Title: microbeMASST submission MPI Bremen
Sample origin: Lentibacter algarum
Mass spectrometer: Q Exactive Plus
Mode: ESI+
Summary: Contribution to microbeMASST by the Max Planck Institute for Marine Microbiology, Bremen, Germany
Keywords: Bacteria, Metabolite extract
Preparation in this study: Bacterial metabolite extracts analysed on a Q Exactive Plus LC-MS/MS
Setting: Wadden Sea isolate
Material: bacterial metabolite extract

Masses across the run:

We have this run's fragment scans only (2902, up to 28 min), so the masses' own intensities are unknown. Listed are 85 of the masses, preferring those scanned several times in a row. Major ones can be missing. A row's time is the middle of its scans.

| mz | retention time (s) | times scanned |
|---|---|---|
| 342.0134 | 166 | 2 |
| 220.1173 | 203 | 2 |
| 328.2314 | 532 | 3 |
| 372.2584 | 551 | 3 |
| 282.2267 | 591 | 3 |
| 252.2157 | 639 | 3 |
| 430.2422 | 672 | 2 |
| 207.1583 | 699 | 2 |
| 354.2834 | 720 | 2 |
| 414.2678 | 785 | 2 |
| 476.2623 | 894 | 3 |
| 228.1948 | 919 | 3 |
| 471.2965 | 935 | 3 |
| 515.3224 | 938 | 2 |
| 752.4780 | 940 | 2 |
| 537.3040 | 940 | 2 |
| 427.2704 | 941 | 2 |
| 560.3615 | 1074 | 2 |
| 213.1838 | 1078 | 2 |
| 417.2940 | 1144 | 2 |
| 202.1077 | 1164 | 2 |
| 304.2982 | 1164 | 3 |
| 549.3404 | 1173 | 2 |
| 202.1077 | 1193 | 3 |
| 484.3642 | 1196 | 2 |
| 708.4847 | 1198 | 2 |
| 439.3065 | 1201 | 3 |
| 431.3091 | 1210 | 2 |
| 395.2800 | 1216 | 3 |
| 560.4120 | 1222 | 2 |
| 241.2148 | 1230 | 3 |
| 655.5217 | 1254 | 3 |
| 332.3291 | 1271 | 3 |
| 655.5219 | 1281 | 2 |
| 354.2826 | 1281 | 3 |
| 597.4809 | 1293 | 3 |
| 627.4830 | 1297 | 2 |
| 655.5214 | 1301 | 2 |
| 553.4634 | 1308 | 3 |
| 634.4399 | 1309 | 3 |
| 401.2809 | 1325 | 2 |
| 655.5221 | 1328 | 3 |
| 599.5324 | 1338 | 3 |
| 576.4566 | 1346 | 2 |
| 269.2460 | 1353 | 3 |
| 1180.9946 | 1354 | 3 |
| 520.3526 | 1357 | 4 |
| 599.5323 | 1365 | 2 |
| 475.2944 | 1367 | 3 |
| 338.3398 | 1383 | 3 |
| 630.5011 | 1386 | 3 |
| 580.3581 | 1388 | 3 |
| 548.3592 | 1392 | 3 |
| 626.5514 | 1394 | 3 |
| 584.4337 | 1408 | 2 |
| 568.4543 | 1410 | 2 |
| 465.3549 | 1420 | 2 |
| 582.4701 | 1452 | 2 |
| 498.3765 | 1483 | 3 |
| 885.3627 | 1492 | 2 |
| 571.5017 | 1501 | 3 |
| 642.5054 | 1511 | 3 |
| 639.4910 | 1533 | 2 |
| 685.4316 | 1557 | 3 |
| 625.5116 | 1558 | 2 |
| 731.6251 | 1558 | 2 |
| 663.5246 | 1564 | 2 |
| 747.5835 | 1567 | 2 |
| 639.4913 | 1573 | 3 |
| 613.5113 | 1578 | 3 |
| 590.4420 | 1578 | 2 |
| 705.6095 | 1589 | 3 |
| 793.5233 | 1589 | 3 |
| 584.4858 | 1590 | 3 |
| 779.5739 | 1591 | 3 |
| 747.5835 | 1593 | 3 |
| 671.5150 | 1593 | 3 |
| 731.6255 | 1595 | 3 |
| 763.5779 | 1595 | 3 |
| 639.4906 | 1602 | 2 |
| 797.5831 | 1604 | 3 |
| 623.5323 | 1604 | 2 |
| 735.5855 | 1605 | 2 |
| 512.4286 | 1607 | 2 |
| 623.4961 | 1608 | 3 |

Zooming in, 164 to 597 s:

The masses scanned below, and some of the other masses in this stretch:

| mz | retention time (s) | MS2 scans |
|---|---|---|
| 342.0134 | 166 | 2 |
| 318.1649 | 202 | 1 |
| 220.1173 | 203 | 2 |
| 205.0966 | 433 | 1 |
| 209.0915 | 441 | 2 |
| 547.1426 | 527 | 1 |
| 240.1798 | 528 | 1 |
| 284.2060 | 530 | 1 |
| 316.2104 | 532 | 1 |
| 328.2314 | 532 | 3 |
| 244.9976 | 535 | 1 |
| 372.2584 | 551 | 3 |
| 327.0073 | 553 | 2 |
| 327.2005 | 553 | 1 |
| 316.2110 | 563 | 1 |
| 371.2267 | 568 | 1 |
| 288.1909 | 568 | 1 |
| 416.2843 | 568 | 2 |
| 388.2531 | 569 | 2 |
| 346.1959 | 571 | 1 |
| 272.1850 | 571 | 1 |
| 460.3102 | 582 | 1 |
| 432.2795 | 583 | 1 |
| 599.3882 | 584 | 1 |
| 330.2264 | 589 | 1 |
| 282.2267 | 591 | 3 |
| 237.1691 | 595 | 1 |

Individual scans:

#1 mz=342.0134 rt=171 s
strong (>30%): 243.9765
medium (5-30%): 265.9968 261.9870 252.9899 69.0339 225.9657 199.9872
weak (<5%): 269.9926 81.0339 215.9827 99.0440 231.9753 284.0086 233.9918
Fragments with one fitting formula: 69.0339 C4H5O+. Tentative formulas, best first: C9H14NO9P2+, score 0.09. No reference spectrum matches.

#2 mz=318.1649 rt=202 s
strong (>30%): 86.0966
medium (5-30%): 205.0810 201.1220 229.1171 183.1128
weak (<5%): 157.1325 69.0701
Ion C13H24N3O6+, likely [M+H]+ of C13H23N3O6; structure open.
Fragment ions: 229.1171 C10H17N2O4+ | 205.0810 C7H13N2O5+ | 183.1128 C9H15N2O2+ | 86.0966 C5H12N+
Structure candidates for C13H23N3O6 [M+H]+, most likely first: Ile-Asp-Ala, CCC(C)C(N)C(=O)NC(CC(=O)O)C(=O)NC(C)C(=O)O 43% | Leu-Asp-Ala, CC(C)CC(N)C(=O)NC(CC(=O)O)C(=O)NC(C)C(=O)O 9% | something else 48%

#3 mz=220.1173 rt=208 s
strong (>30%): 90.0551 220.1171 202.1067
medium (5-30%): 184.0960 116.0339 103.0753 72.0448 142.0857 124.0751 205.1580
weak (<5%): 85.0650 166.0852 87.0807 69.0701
Level 2: pantothenic acid | C9H17NO5 | [M+H]+ | CC(C)(CO)C(O)C(=O)NCCC(=O)O.
Fragment ions: 220.1171 C9H18NO5+ (precursor) | 202.1067 C9H16NO4+ | 184.0960 C9H14NO3+ | 166.0852 C9H12NO2+ | 142.0857 C7H12NO2+ | 124.0751 C7H10NO+ | 116.0339 C4H6NO3+ from *C(=O)NCCC(=O)O | 103.0753 C5H11O2+ from *C(O)C(C)(C)CO | 90.0551 C3H8NO2+ | 87.0807 C5H11O+ | 85.0650 C5H9O+ | 72.0448 C3H6NO+ | 69.0701 C5H9+

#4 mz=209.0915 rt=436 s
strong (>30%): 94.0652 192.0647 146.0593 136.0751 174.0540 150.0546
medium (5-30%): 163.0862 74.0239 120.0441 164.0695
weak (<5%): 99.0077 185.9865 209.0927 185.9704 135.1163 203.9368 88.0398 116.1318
Kynurenine, C10H12N2O3, [M+H]+, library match (level 2). SMILES Nc1ccccc1C(=O)CC(N)C(=O)O.
Fragment ions: 209.0927 C10H13N2O3+ (precursor) | 192.0647 C10H10NO3+ | 174.0540 C10H8NO2+ | 164.0695 C9H10NO2+ | 163.0862 C9H11N2O+ | 150.0546 C8H8NO2+ | 146.0593 C9H8NO+ | 136.0751 C8H10NO+ from *CC(=O)c1ccccc1N | 120.0441 C7H6NO+ from *C(=O)c1ccccc1N | 99.0077 C4H3O3+ | 94.0652 C6H8N+ from *c1ccccc1N | 88.0398 C3H6NO2+ | 74.0239 C2H4NO2+

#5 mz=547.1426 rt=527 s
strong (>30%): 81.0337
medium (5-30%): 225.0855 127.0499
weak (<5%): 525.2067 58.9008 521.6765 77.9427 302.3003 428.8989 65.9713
Fragments with one fitting formula: 127.0499 C5H7N2O2+, 81.0337 C5H5O+. No formula scored well. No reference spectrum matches.

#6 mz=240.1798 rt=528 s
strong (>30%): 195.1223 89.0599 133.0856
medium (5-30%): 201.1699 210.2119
[M+NH4]+ of C10H22O5; best candidate, uncertain: 3,6,9,12-Tetraoxatetradecan-1-ol, CCOCCOCCOCCOCCO.
Fragment ions: 195.1223 C8H19O5+ | 89.0599 C4H9O2+
Structure candidates for C10H22O5 [M+NH4]+, most likely first: 3,6,9,12-Tetraoxatetradecan-1-ol, CCOCCOCCOCCOCCO 51% | something else 49%

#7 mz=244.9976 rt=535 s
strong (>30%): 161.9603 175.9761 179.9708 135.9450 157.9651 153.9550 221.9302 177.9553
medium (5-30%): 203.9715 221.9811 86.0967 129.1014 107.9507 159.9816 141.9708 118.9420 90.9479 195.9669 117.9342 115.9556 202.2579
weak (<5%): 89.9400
Likely inorganic or metal-containing ion.

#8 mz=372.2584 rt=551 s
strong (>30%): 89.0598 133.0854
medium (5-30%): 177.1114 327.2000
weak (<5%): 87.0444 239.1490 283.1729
Ion C16H38NO8+, likely [M+NH4]+ of C16H34O8; structure open.
Fragment ions: 327.2000 C14H31O8+ | 177.1114 C8H17O4+ | 133.0854 C6H13O3+ | 89.0598 C4H9O2+
Structure candidates for C16H34O8 [M+NH4]+, most likely first: CCOCCOCCOCCOCCOCCOCCOCCO 20% | something else 80%

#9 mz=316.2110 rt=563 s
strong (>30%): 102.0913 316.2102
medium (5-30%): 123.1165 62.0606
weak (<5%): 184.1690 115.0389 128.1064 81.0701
Ion C16H30NO5+, likely [M+H]+ of C16H29NO5; structure open. Class: Fatty Acyls.
Fragment ions: 316.2102 C16H30NO5+ (precursor) | 123.1165 C9H15+ | 102.0913 C5H12NO+ | 62.0606 C2H8NO+
Structure candidates for C16H29NO5 [M+H]+, most likely first: COC(=O)CCC(=O)OCCN1C(C)(C)CC(O)CC1(C)C 11% | CC1(C)CC(OC(=O)CCCC(=O)O)CC(C)(C)N1CCO (in silico) 3% | COC(=O)CCC(=O)OC1CC(C)(C)N(CCO)C(C)(C)C1 (in silico) 3% | something else 83%

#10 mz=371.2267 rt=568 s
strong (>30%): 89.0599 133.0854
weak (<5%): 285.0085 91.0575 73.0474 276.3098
Octaethylene glycol, OCCOCCOCCOCCOCCOCCOCCOCCO; C16H34O9, [M+H]+. No standard was run. Class: Organooxygen compounds.
Fragment ions: 133.0854 C6H13O3+ from *CCOCCOCCO | 89.0599 C4H9O2+ from *CCOCCO
Structure candidates for C16H34O9 [M+H]+, most likely first: Octaethylene glycol, OCCOCCOCCOCCOCCOCCOCCOCCO 90% | something else 10%

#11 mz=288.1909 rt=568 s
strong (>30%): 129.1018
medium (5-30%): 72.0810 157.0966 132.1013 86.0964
Ion C13H26N3O4+, likely [M+H]+ of C13H25N3O4; structure open.
Fragment ions: 157.0966 C7H13N2O2+ | 132.1013 C6H14NO2+ | 129.1018 C6H13N2O+ | 86.0964 C5H12N+ | 72.0810 C4H10N+
Structure candidates for C13H25N3O4 [M+H]+, most likely first: Gly-Val-Leu, CC(C)CC(NC(=O)C(NC(=O)CN)C(C)C)C(=O)O 32% | Gly-Val-Ile, CCC(C)C(NC(=O)C(NC(=O)CN)C(C)C)C(=O)O 7% | something else 61%

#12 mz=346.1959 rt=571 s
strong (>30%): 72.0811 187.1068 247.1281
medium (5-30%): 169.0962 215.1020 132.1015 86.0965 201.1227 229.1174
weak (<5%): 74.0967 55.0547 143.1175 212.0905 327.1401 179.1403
Ion C15H28N3O6+, likely [M+H]+ of C15H27N3O6; structure open.
Fragment ions: 247.1281 C10H19N2O5+ | 229.1174 C10H17N2O4+ | 215.1020 C9H15N2O4+ | 201.1227 C9H17N2O3+ | 187.1068 C8H15N2O3+ | 169.0962 C8H13N2O2+ | 132.1015 C6H14NO2+ | 86.0965 C5H12N+ | 74.0967 C4H12N+ | 72.0811 C4H10N+ | 55.0547 C4H7+
Structure candidates for C15H27N3O6 [M+H]+, most likely first: Val-Asp-Ile, CCC(C)C(NC(=O)C(CC(=O)O)NC(=O)C(N)C(C)C)C(=O)O 9% | Val-Asp-Leu, CC(C)CC(NC(=O)C(CC(=O)O)NC(=O)C(N)C(C)C)C(=O)O 7% | something else 84%

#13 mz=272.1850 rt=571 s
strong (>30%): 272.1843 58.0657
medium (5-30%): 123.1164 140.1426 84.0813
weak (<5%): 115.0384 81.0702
Ion C14H26NO4+, likely [M+H]+ of C14H25NO4; structure open.
Fragment ions: 272.1843 C14H26NO4+ (precursor) | 140.1426 C9H18N+ | 123.1164 C9H15+ | 115.0384 C5H7O3+ | 84.0813 C5H10N+ | 58.0657 C3H8N+
Structure candidates for C14H25NO4 [M+H]+, most likely first: COC(=O)CCC(=O)OC1CC(C)(C)NC(C)(C)C1 25% | CC1(C)CC(OC(=O)CCCC(=O)O)CC(C)(C)N1 23% | CC(CC(=O)OC1CC(C)(C)NC(C)(C)C1)C(=O)O 4% | something else 48%

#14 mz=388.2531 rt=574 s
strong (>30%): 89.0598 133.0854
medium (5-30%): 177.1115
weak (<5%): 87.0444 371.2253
Comes out with scan 10, and together they fit one molecule, C16H34O9, as [M+H]+ there and [M+NH4]+ here. Octaethylene glycol, OCCOCCOCCOCCOCCOCCOCCOCCO; C16H34O9, [M+NH4]+. No standard was run.
Fragment ions: 177.1115 C8H17O4+ from *CCOCCOCCOCCO | 133.0854 C6H13O3+ from *CCOCCOCCO | 89.0598 C4H9O2+ from *CCOCCO | 87.0444 C4H7O2+
Structure candidates for C16H34O9 [M+NH4]+, most likely first: Octaethylene glycol, OCCOCCOCCOCCOCCOCCOCCOCCO 91% | something else 9%

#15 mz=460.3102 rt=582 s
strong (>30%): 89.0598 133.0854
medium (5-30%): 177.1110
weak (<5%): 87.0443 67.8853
Ion C20H46NO10+, likely [M+NH4]+ of C20H42O10; structure open.
Fragment ions: 177.1110 C8H17O4+ | 133.0854 C6H13O3+ | 89.0598 C4H9O2+
Structure candidates for C20H42O10 [M+NH4]+, most likely first: OCCOCCOCCOCCOCCCCOCCOCCOCCOCCO 48% | PEG-10EO, CCOCCOCCOCCOCCOCCOCCOCCOCCOCCO 8% | something else 44%

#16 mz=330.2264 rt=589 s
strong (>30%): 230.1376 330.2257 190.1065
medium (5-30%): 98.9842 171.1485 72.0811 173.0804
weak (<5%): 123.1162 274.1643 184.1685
Tentative composition C17H32NO5+.
Fragment ions: 330.2257 C17H32NO5+ (precursor) | 230.1376 C11H20NO4+ | 190.1065 C8H16NO4+ | 173.0804 C8H13O4+ | 72.0811 C4H10N+
Structure candidates for C17H31NO5 [M+H]+, most likely first: CC1(C)CC(O)CC(C)(C)N1CCOC(=O)CCCCC(=O)O (in silico) 17% | something else 83%

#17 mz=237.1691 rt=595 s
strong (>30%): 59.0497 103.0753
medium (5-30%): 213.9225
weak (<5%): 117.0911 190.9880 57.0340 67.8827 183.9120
Ion C11H25O5+, likely [M+H]+ of C11H24O5; structure open.
Fragment ions: 103.0753 C5H11O2+ | 59.0497 C3H7O+

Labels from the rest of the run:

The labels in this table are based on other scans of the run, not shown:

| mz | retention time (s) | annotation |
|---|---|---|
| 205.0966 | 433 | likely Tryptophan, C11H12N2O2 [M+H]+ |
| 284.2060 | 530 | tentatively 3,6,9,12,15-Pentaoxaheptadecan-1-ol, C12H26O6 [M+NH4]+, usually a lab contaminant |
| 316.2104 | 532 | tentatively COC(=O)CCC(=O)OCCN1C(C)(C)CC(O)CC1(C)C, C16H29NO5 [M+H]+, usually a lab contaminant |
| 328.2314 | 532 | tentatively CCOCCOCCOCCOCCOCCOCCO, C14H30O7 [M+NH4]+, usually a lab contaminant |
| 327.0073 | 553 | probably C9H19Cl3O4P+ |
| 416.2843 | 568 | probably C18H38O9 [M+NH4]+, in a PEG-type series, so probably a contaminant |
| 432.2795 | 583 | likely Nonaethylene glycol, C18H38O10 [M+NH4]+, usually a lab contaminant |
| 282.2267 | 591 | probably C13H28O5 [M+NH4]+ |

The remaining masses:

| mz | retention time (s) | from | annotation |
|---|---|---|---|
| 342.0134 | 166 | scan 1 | unknown |
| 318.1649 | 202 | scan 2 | probably C13H23N3O6 [M+H]+ |
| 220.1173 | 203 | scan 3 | putatively pantothenic acid, C9H17NO5 [M+H]+ |
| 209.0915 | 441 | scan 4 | putatively Kynurenine, C10H12N2O3 [M+H]+ |
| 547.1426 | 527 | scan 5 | unknown |
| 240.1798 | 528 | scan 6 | tentatively 3,6,9,12-Tetraoxatetradecan-1-ol, C10H22O5 [M+NH4]+, usually a lab contaminant |
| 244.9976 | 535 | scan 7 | probably an inorganic or metal-containing ion |
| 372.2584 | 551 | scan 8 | probably C16H34O8 [M+NH4]+, in a PEG-type series, so probably a contaminant |
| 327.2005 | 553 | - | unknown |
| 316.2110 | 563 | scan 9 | probably C16H29NO5 [M+H]+ |
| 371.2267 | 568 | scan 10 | Octaethylene glycol, C16H34O9 [M+H]+, usually a lab contaminant |
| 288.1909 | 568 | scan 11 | probably C13H25N3O4 [M+H]+ |
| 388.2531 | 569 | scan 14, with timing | probably [M+NH4]+ of the molecule that gives 371.2267 (Octaethylene glycol), usually a lab contaminant |
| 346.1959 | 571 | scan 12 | probably C15H27N3O6 [M+H]+ |
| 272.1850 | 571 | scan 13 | probably C14H25NO4 [M+H]+ |
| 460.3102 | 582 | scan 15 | probably C20H42O10 [M+NH4]+, in a PEG-type series, so probably a contaminant |
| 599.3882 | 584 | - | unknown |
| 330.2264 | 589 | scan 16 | tentatively C17H32NO5+ |
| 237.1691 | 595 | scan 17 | probably C11H24O5 [M+H]+ |

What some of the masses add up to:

- At 568 s, 2 masses probably come from one molecule, Octaethylene glycol (C16H34O9), usually a lab contaminant: 371.2267 [M+H]+ and 388.2531 [M+NH4]+.